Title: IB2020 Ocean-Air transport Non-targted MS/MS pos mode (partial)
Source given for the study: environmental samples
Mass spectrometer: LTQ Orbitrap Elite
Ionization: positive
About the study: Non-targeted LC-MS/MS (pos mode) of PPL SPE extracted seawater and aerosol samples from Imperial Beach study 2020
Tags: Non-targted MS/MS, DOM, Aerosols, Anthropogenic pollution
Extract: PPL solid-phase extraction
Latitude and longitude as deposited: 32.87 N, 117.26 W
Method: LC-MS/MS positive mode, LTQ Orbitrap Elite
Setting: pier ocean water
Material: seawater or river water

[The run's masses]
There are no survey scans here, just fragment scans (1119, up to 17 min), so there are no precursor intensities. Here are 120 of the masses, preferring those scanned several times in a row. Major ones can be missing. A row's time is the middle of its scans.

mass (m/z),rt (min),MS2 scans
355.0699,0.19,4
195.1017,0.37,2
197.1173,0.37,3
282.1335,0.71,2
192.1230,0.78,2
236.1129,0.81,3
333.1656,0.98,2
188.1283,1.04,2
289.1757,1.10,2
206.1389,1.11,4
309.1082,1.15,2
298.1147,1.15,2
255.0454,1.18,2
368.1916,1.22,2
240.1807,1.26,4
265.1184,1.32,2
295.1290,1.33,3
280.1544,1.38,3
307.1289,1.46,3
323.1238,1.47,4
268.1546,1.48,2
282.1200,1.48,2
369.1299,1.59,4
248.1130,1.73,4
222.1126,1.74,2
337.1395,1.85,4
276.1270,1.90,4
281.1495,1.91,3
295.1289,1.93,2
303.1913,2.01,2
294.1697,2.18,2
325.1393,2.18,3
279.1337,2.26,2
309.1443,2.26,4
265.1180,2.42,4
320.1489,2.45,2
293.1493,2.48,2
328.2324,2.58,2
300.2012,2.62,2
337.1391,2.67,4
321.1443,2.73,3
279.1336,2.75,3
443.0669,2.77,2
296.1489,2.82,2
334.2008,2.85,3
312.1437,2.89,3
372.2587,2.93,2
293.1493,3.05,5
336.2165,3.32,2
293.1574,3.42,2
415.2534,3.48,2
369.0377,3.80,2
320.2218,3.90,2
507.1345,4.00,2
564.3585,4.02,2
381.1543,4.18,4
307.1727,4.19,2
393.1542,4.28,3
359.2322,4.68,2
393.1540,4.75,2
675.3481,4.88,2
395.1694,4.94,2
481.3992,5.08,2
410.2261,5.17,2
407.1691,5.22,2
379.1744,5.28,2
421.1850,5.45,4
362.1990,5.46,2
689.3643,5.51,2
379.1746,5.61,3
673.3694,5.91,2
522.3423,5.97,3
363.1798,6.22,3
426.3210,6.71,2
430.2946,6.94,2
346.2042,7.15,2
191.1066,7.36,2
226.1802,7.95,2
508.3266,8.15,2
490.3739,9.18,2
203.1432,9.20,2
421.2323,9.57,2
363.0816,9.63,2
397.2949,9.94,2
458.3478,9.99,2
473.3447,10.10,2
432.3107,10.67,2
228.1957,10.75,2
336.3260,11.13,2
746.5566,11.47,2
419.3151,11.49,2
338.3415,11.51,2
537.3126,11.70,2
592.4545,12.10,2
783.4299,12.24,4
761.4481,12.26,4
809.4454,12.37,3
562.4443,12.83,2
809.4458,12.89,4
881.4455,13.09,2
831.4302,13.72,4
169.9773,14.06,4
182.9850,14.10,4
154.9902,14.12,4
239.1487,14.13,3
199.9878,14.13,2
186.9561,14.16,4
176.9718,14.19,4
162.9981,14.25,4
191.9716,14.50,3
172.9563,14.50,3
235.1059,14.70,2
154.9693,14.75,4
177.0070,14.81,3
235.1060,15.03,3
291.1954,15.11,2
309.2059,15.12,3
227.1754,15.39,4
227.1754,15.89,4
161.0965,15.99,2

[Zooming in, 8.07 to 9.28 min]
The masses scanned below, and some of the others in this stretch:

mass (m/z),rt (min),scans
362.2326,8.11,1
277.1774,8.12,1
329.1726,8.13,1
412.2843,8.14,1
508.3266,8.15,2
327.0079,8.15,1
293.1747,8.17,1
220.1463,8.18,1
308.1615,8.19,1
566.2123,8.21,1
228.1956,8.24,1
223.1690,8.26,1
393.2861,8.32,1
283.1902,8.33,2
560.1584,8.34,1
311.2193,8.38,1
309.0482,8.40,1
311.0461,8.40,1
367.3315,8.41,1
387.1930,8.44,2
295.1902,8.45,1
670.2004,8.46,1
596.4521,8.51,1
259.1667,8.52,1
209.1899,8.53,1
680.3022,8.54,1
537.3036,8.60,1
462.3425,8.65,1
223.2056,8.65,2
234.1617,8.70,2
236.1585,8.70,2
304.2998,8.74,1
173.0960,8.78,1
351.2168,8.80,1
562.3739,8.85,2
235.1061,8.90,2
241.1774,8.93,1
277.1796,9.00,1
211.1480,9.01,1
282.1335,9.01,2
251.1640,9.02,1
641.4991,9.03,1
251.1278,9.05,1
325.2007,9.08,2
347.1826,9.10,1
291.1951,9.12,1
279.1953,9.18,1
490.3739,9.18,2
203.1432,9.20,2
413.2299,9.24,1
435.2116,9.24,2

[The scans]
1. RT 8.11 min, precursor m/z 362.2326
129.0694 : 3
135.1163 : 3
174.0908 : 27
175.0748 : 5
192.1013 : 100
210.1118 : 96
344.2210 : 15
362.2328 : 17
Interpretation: Ion C21H32NO4+, likely [M+H]+ of C21H31NO4; structure open. (p = 0.72).
Annotated peaks:
174.0908 = C11H12NO+ loss of C10H20O3
175.0748 = C11H11O2+ loss of C10H21NO2
192.1013 = C11H14NO2+ loss of C10H18O2
210.1118 = C11H16NO3+ loss of C10H16O
344.2210 = C21H30NO3+ loss of H2O
362.2328 = C21H32NO4+ (precursor)

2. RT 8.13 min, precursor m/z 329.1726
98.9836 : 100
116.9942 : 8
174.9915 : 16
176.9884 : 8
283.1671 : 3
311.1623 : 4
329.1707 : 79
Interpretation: Composition C18H26NaO4+; not identified further. Another ion of the same compound would help confirm this. (p = 0.90)

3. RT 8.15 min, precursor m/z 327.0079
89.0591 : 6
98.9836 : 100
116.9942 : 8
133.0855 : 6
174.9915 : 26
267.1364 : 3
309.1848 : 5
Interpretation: Composition C9H19Cl3O4P+; not identified further. (p = 0.98).
Structure candidates for C9H18Cl3O4P [M+H]+, most likely first:
Tris(1-chloro-2-propyl)phosphate, CC(CCl)OP(=O)(OC(C)CCl)OC(C)CCl 0.28
bis(1-chloropropan-2-yl) 2-chloropropyl phosphate, CC(Cl)COP(=O)(OC(C)CCl)OC(C)CCl 0.05
Tris(2-chloropropyl) phosphate, CC(Cl)COP(=O)(OCC(C)Cl)OCC(C)Cl 0.04
other 0.63

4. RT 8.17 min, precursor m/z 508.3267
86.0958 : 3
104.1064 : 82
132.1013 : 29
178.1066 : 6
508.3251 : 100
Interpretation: Composition C28H46NO7+; not identified further. (p = 0.93).
Annotated peaks:
104.1064 = C5H14NO+
132.1013 = C6H14NO2+
178.1066 = C7H16NO4+
508.3251 = C28H46NO7+ (precursor)

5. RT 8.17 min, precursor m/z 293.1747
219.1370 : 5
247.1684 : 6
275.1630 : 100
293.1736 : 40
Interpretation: Ion C17H25O4+, likely [M+H]+ of C17H24O4; structure open. (p = 0.86).
Annotated peaks:
219.1370 = C14H19O2+ loss of C3H6O2
247.1684 = C16H23O2+ loss of CH2O2
275.1630 = C17H23O3+ loss of H2O
293.1736 = C17H25O4+ (precursor)

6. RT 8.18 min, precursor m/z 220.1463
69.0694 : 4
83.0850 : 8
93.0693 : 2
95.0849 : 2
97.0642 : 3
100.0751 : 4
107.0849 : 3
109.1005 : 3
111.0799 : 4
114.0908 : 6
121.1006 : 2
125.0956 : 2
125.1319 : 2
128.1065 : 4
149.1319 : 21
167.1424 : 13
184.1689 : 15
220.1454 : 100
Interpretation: Best ion formula, uncertain: C11H23ClNO+. (p = 0.78).
Annotated peaks:
69.0694 = C5H9+ loss of C6H14ClNO
83.0850 = C6H11+ loss of C5H12ClNO
93.0693 = C7H9+
95.0849 = C7H11+
97.0642 = C6H9O+
100.0751 = C5H10NO+ loss of C6H13Cl
107.0849 = C8H11+
109.1005 = C8H13+
111.0799 = C7H11O+
114.0908 = C6H12NO+ loss of C5H11Cl
125.1319 = C9H17+ loss of C2H6ClNO
128.1065 = C7H14NO+ loss of C4H9Cl
184.1689 = C11H22NO+ loss of HCl
220.1454 = C11H23ClNO+ (precursor)

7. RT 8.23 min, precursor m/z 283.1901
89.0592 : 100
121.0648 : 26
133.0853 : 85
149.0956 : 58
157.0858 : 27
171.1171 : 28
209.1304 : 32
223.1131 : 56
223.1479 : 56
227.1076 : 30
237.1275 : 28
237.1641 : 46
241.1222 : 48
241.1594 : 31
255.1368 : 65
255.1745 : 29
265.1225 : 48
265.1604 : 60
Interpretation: Best ion formula, uncertain: C16H27O4+.

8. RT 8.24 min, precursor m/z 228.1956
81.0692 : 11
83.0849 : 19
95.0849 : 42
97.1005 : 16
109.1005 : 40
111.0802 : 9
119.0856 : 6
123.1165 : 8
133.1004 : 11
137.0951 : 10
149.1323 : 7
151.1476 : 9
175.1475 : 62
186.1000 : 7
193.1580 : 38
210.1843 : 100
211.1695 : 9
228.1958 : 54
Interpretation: Composition C13H26NO2+; not identified further. (p = 1.00). Likely class: Fatty Acyls.
Annotated peaks:
81.0692 = C6H9+ loss of C7H17NO2
83.0849 = C6H11+ loss of C7H15NO2
95.0849 = C7H11+ loss of C6H15NO2
97.1005 = C7H13+ loss of C6H13NO2
109.1005 = C8H13+ loss of C5H13NO2
111.0802 = C7H11O+ loss of C6H15NO
119.0856 = C9H11+
123.1165 = C9H15+ loss of C4H11NO2
133.1004 = C10H13+
149.1323 = C11H17+
151.1476 = C11H19+ loss of C2H7NO2
175.1475 = C13H19+ loss of 2 H2O + NH3
193.1580 = C13H21O+ loss of H2O + NH3
210.1843 = C13H24NO+ loss of H2O
228.1958 = C13H26NO2+ (precursor)

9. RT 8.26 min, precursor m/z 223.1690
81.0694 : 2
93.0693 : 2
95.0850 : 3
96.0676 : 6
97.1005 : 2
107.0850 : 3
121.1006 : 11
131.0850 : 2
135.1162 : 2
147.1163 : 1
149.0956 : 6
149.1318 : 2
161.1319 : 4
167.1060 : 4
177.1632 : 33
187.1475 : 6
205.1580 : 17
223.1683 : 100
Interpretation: Ion C14H23O2+, likely [M+H]+ of C14H22O2; structure open. (p = 0.82).
Annotated peaks:
81.0694 = C6H9+ loss of C8H14O2
93.0693 = C7H9+ loss of C7H14O2
95.0850 = C7H11+ loss of C7H12O2
97.1005 = C7H13+ loss of C7H10O2
107.0850 = C8H11+ loss of C6H12O2
121.1006 = C9H13+ loss of C5H10O2
135.1162 = C10H15+ loss of C4H8O2
149.0956 = C10H13O+ loss of C4H10O
149.1318 = C11H17+ loss of C3H6O2
161.1319 = C12H17+ loss of C2H6O2
167.1060 = C10H15O2+ loss of C4H8
177.1632 = C13H21+ loss of CH2O2
187.1475 = C14H19+ loss of 2 H2O
205.1580 = C14H21O+ loss of H2O
223.1683 = C14H23O2+ (precursor)

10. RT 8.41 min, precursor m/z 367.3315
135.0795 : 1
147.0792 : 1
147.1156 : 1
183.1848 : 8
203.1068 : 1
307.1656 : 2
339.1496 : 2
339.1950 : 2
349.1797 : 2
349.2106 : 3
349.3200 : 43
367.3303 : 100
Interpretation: Best ion formula, uncertain: C22H43N2O2+. (p = 0.83).
Annotated peaks:
183.1848 = C11H23N2+ loss of C11H20O2
349.3200 = C22H41N2O+ loss of H2O
367.3303 = C22H43N2O2+ (precursor)

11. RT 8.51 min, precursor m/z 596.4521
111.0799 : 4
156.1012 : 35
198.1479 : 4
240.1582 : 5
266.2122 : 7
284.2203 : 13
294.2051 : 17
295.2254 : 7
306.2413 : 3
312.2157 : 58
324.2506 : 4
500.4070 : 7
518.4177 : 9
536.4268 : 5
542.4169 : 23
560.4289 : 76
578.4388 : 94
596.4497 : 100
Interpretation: Composition C34H62NO7+; not identified further. (p = 0.91).
Annotated peaks:
111.0799 = C7H11O+
156.1012 = C8H14NO2+
240.1582 = C13H22NO3+
284.2203 = C16H30NO3+
294.2051 = C17H28NO3+
295.2254 = C18H31O3+
312.2157 = C17H30NO4+
500.4070 = C32H54NO3+
518.4177 = C32H56NO4+ loss of C2H6O3
536.4268 = C32H58NO5+ loss of C2H4O2
542.4169 = C34H56NO4+ loss of 3 H2O
560.4289 = C34H58NO5+ loss of 2 H2O
578.4388 = C34H60NO6+ loss of H2O
596.4497 = C34H62NO7+ (precursor)

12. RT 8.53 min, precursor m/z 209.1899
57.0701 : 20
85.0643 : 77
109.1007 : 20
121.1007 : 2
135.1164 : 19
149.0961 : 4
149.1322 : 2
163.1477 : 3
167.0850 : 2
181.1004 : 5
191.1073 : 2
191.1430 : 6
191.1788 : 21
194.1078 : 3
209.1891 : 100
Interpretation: Composition C14H25O+; not identified further. (p = 1.00).
Annotated peaks:
57.0701 = C4H9+ loss of C10H16O
85.0643 = C5H9O+ loss of C9H16
109.1007 = C8H13+ loss of C6H12O
135.1164 = C10H15+ loss of C4H10O
191.1788 = C14H23+ loss of H2O
209.1891 = C14H25O+ (precursor)

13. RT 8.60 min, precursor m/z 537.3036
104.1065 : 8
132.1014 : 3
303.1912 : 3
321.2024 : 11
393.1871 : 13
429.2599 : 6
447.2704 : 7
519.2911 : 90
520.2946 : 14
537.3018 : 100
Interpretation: Ion C27H46NaO9+, likely [M+Na]+ of C27H46O9; structure open. (p = 0.96).
Annotated peaks:
321.2024 = C17H30NaO4+
393.1871 = C19H30NaO7+ loss of C8H16O2
429.2599 = C24H38NaO5+ loss of C3H8O4
447.2704 = C24H40NaO6+ loss of C3H6O3
519.2911 = C27H44NaO8+ loss of H2O
537.3018 = C27H46NaO9+ (precursor)

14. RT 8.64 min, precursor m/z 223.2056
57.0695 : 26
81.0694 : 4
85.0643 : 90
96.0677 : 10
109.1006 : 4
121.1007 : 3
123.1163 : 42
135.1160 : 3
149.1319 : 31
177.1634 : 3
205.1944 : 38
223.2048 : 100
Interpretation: Composition C15H27O+; not identified further. (p = 1.00).
Annotated peaks:
57.0695 = C4H9+ loss of C11H18O
81.0694 = C6H9+ loss of C9H18O
85.0643 = C5H9O+ loss of C10H18
109.1006 = C8H13+ loss of C7H14O
123.1163 = C9H15+ loss of C6H12O
149.1319 = C11H17+ loss of C4H10O
205.1944 = C15H25+ loss of H2O
223.2048 = C15H27O+ (precursor)

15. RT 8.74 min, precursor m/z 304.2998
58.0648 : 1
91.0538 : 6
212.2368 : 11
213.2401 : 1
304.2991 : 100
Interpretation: Benzododecinium, CCCCCCCCCCCC[N+](C)(C)Cc1ccccc1 or a close isomer (C21H38N, [M]+). (p = 0.96).
Annotated peaks:
58.0648 = C3H8N+
91.0538 = C7H7+
212.2368 = C14H30N+ loss of C7H8
304.2991 = C21H38N+ (precursor)

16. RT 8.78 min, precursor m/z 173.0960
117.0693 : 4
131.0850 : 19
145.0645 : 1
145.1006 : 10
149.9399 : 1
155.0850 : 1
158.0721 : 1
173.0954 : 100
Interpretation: Composition C12H13O+; not identified further. (p = 0.99).
Annotated peaks:
117.0693 = C9H9+ loss of C3H4O
131.0850 = C10H11+ loss of C2H2O
145.1006 = C11H13+ loss of CO
173.0954 = C12H13O+ (precursor)

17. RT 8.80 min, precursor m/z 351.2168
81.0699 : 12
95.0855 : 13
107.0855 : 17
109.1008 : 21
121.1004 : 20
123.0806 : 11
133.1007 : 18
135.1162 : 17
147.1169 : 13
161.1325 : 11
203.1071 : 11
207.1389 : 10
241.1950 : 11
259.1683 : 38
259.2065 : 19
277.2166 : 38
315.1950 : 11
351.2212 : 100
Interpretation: Mass differences fit 2 H2O to 315.1950, C2H2O3 to 277.2166. Small ions: 135.1162 C10H15+, 133.1007 C10H13+, 121.1004 C9H13+, 109.1008 C8H13+, 107.0855 C8H11+, 95.0855 C7H11+, 81.0699 C6H9+.

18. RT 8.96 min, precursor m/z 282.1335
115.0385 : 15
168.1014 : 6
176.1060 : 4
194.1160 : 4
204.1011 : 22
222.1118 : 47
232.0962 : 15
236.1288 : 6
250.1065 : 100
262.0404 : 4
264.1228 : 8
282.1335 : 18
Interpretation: Ion C14H20NO5+, likely [M+H]+ of C14H19NO5; structure open. (p = 0.96).
Annotated peaks:
115.0385 = C5H7O3+ loss of C9H13NO2
168.1014 = C9H14NO2+ loss of C5H6O3
176.1060 = C11H14NO+ loss of C3H6O4
194.1160 = C11H16NO2+ loss of C3H4O3
204.1011 = C12H14NO2+ loss of C2H6O3
222.1118 = C12H16NO3+ loss of C2H4O2
232.0962 = C13H14NO3+
250.1065 = C13H16NO4+ loss of CH4O
264.1228 = C14H18NO4+ loss of H2O
282.1335 = C14H20NO5+ (precursor)

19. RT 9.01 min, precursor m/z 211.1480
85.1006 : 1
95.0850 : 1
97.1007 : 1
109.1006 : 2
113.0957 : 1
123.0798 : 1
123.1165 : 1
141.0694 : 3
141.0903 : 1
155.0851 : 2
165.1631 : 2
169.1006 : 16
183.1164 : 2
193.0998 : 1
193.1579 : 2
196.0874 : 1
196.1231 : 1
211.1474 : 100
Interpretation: Composition C16H19+; not identified further. (p = 0.98).
Annotated peaks:
85.1006 = C6H13+ loss of C10H6
95.0850 = C7H11+ loss of C9H8
97.1007 = C7H13+ loss of C9H6
109.1006 = C8H13+ loss of C8H6
123.1165 = C9H15+ loss of C7H4
141.0694 = C11H9+ loss of C5H10
155.0851 = C12H11+ loss of C4H8
169.1006 = C13H13+ loss of C3H6
183.1164 = C14H15+ loss of C2H4
211.1474 = C16H19+ (precursor)

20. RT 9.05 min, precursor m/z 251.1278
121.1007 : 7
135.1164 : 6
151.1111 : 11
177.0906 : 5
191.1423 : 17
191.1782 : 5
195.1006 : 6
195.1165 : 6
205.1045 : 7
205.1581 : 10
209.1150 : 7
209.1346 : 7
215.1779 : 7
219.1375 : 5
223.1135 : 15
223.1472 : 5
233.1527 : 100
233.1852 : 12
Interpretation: Best ion formula, uncertain: C14H19O4+. Another ion of the same compound would help confirm this.

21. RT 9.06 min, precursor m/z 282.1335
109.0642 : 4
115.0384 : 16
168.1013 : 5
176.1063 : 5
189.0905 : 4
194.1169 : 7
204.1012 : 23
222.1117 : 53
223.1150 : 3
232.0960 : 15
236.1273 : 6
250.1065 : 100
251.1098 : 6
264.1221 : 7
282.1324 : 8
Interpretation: Ion C14H20NO5+, likely [M+H]+ of C14H19NO5; structure open. (p = 0.96).
Annotated peaks:
109.0642 = C7H9O+ loss of C7H11NO4
115.0384 = C5H7O3+ loss of C9H13NO2
168.1013 = C9H14NO2+ loss of C5H6O3
176.1063 = C11H14NO+ loss of C3H6O4
194.1169 = C11H16NO2+ loss of C3H4O3
204.1012 = C12H14NO2+ loss of C2H6O3
222.1117 = C12H16NO3+ loss of C2H4O2
232.0960 = C13H14NO3+
236.1273 = C13H18NO3+ loss of CH2O2
250.1065 = C13H16NO4+ loss of CH4O
264.1221 = C14H18NO4+ loss of H2O
282.1324 = C14H20NO5+ (precursor)

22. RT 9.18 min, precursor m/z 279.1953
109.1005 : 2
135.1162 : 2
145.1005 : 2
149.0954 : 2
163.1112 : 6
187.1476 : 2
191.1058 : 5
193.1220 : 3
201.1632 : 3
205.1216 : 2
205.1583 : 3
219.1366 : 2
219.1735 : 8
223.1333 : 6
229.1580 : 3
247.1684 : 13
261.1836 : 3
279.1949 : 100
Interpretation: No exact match. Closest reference: Methyl jasmonate, CCC=CCC1C(=O)CCC1CC(=O)OC ([M+H]+ 225.1485), shifted by +54.0470 (+C4H6). Ion C17H27O3+, neutral C17H26O3. Treat the relationship as a lead only.
Annotated peaks:
109.1005 = C8H13+ loss of C9H14O3
135.1162 = C10H15+ loss of C7H12O3
145.1005 = C11H13+ loss of C6H14O3
149.0954 = C10H13O+ loss of C7H14O2
163.1112 = C11H15O+ loss of C6H12O2
187.1476 = C14H19+ loss of C3H8O3
191.1058 = C12H15O2+ loss of C5H12O
193.1220 = C12H17O2+ loss of C5H10O
201.1632 = C15H21+ loss of C2H6O3
205.1216 = C13H17O2+ loss of C4H10O
205.1583 = C14H21O+ loss of C3H6O2
219.1366 = C14H19O2+ loss of C3H8O
219.1735 = C15H23O+ loss of C2H4O2
229.1580 = C16H21O+
247.1684 = C16H23O2+ loss of CH4O
261.1836 = C17H25O2+ loss of H2O
279.1949 = C17H27O3+ (precursor)

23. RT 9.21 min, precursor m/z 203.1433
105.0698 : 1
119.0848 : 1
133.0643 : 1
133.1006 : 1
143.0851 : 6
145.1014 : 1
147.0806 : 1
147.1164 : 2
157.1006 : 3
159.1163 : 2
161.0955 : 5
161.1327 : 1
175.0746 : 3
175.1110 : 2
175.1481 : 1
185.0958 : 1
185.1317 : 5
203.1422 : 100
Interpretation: Composition C14H19O+; not identified further. (p = 1.00).
Annotated peaks:
105.0698 = C8H9+ loss of C6H10O
119.0848 = C9H11+ loss of C5H8O
133.0643 = C9H9O+ loss of C5H10
133.1006 = C10H13+ loss of C4H6O
143.0851 = C11H11+ loss of C3H8O
145.1014 = C11H13+ loss of C3H6O
147.0806 = C10H11O+ loss of C4H8
147.1164 = C11H15+ loss of C3H4O
157.1006 = C12H13+ loss of C2H6O
159.1163 = C12H15+ loss of C2H4O
161.0955 = C11H13O+ loss of C3H6
161.1327 = C12H17+ loss of C2H2O
175.1110 = C12H15O+ loss of C2H4
175.1481 = C13H19+ loss of CO
185.1317 = C14H17+ loss of H2O
203.1422 = C14H19O+ (precursor)

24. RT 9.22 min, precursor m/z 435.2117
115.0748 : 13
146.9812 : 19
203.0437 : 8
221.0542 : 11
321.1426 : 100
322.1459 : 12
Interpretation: Ion C18H37NaO8P+, likely [M+Na]+ of C18H37O8P; structure open. (p = 0.98). Likely class: Organic phosphoric acids and derivatives.
Structure candidates for C18H37O8P [M+Na]+, most likely first:
bis(2-butoxyethyl) 2-(4-oxobutoxy)ethyl phosphate, CCCCOCCOP(=O)(OCCOCCCC)OCCOCCCC=O 0.11
CCCCOCCOP(=O)(OCCOCCCC)OCCOC(=O)CCC (in silico) 0.08
CCCCOCCOP(=O)(OCCOCCCC)OCCOC(=O)C(C)C (in silico) 0.03
other 0.78
Annotated peaks:
115.0748 = C6H11O2+
146.9812 = C2H5NaO4P+
203.0437 = C6H13NaO4P+
221.0542 = C6H15NaO5P+
321.1426 = C12H27NaO6P+ loss of C6H10O2

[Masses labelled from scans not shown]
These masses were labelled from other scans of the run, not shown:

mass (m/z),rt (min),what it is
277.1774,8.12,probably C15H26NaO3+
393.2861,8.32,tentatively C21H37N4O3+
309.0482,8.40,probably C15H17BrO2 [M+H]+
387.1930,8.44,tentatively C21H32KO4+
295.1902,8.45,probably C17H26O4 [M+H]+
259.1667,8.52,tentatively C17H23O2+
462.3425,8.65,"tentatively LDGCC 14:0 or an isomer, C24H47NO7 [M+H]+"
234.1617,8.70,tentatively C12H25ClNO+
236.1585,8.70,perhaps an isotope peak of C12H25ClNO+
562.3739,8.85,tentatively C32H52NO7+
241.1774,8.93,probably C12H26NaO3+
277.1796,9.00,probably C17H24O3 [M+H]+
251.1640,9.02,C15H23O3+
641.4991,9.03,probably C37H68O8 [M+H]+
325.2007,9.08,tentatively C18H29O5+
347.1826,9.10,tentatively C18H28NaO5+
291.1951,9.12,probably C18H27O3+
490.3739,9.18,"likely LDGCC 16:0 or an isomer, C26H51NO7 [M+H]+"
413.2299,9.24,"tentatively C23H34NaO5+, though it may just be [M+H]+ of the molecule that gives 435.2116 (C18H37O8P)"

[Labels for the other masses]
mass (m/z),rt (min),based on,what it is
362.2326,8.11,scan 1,probably C21H31NO4 [M+H]+
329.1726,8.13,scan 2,probably C18H26NaO4+
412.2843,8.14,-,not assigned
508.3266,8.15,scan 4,C28H46NO7+
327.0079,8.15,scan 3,C9H19Cl3O4P+
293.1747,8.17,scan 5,probably C17H24O4 [M+H]+
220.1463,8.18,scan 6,tentatively C11H23ClNO+
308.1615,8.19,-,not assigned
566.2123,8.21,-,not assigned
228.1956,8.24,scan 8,C13H26NO2+
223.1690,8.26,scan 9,probably C14H22O2 [M+H]+
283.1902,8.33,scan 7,tentatively C16H27O4+
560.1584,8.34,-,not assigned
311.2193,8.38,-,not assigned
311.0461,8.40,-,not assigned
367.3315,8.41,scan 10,tentatively C22H43N2O2+
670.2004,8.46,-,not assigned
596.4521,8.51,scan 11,C34H62NO7+
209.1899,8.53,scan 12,C14H25O+
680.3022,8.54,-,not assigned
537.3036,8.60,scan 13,probably C27H46O9 [M+Na]+
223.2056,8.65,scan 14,C15H27O+
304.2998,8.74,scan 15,"Benzododecinium or an isomer, C21H38N [M]+, usually a lab contaminant"
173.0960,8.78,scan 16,C12H13O+
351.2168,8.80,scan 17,not assigned
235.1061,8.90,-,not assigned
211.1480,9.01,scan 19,C16H19+
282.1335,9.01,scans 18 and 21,probably C14H19NO5 [M+H]+
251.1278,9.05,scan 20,tentatively C14H19O4+
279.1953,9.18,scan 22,probably C17H26O3 [M+H]+
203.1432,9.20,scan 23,C14H19O+
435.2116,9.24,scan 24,probably C18H37O8P [M+Na]+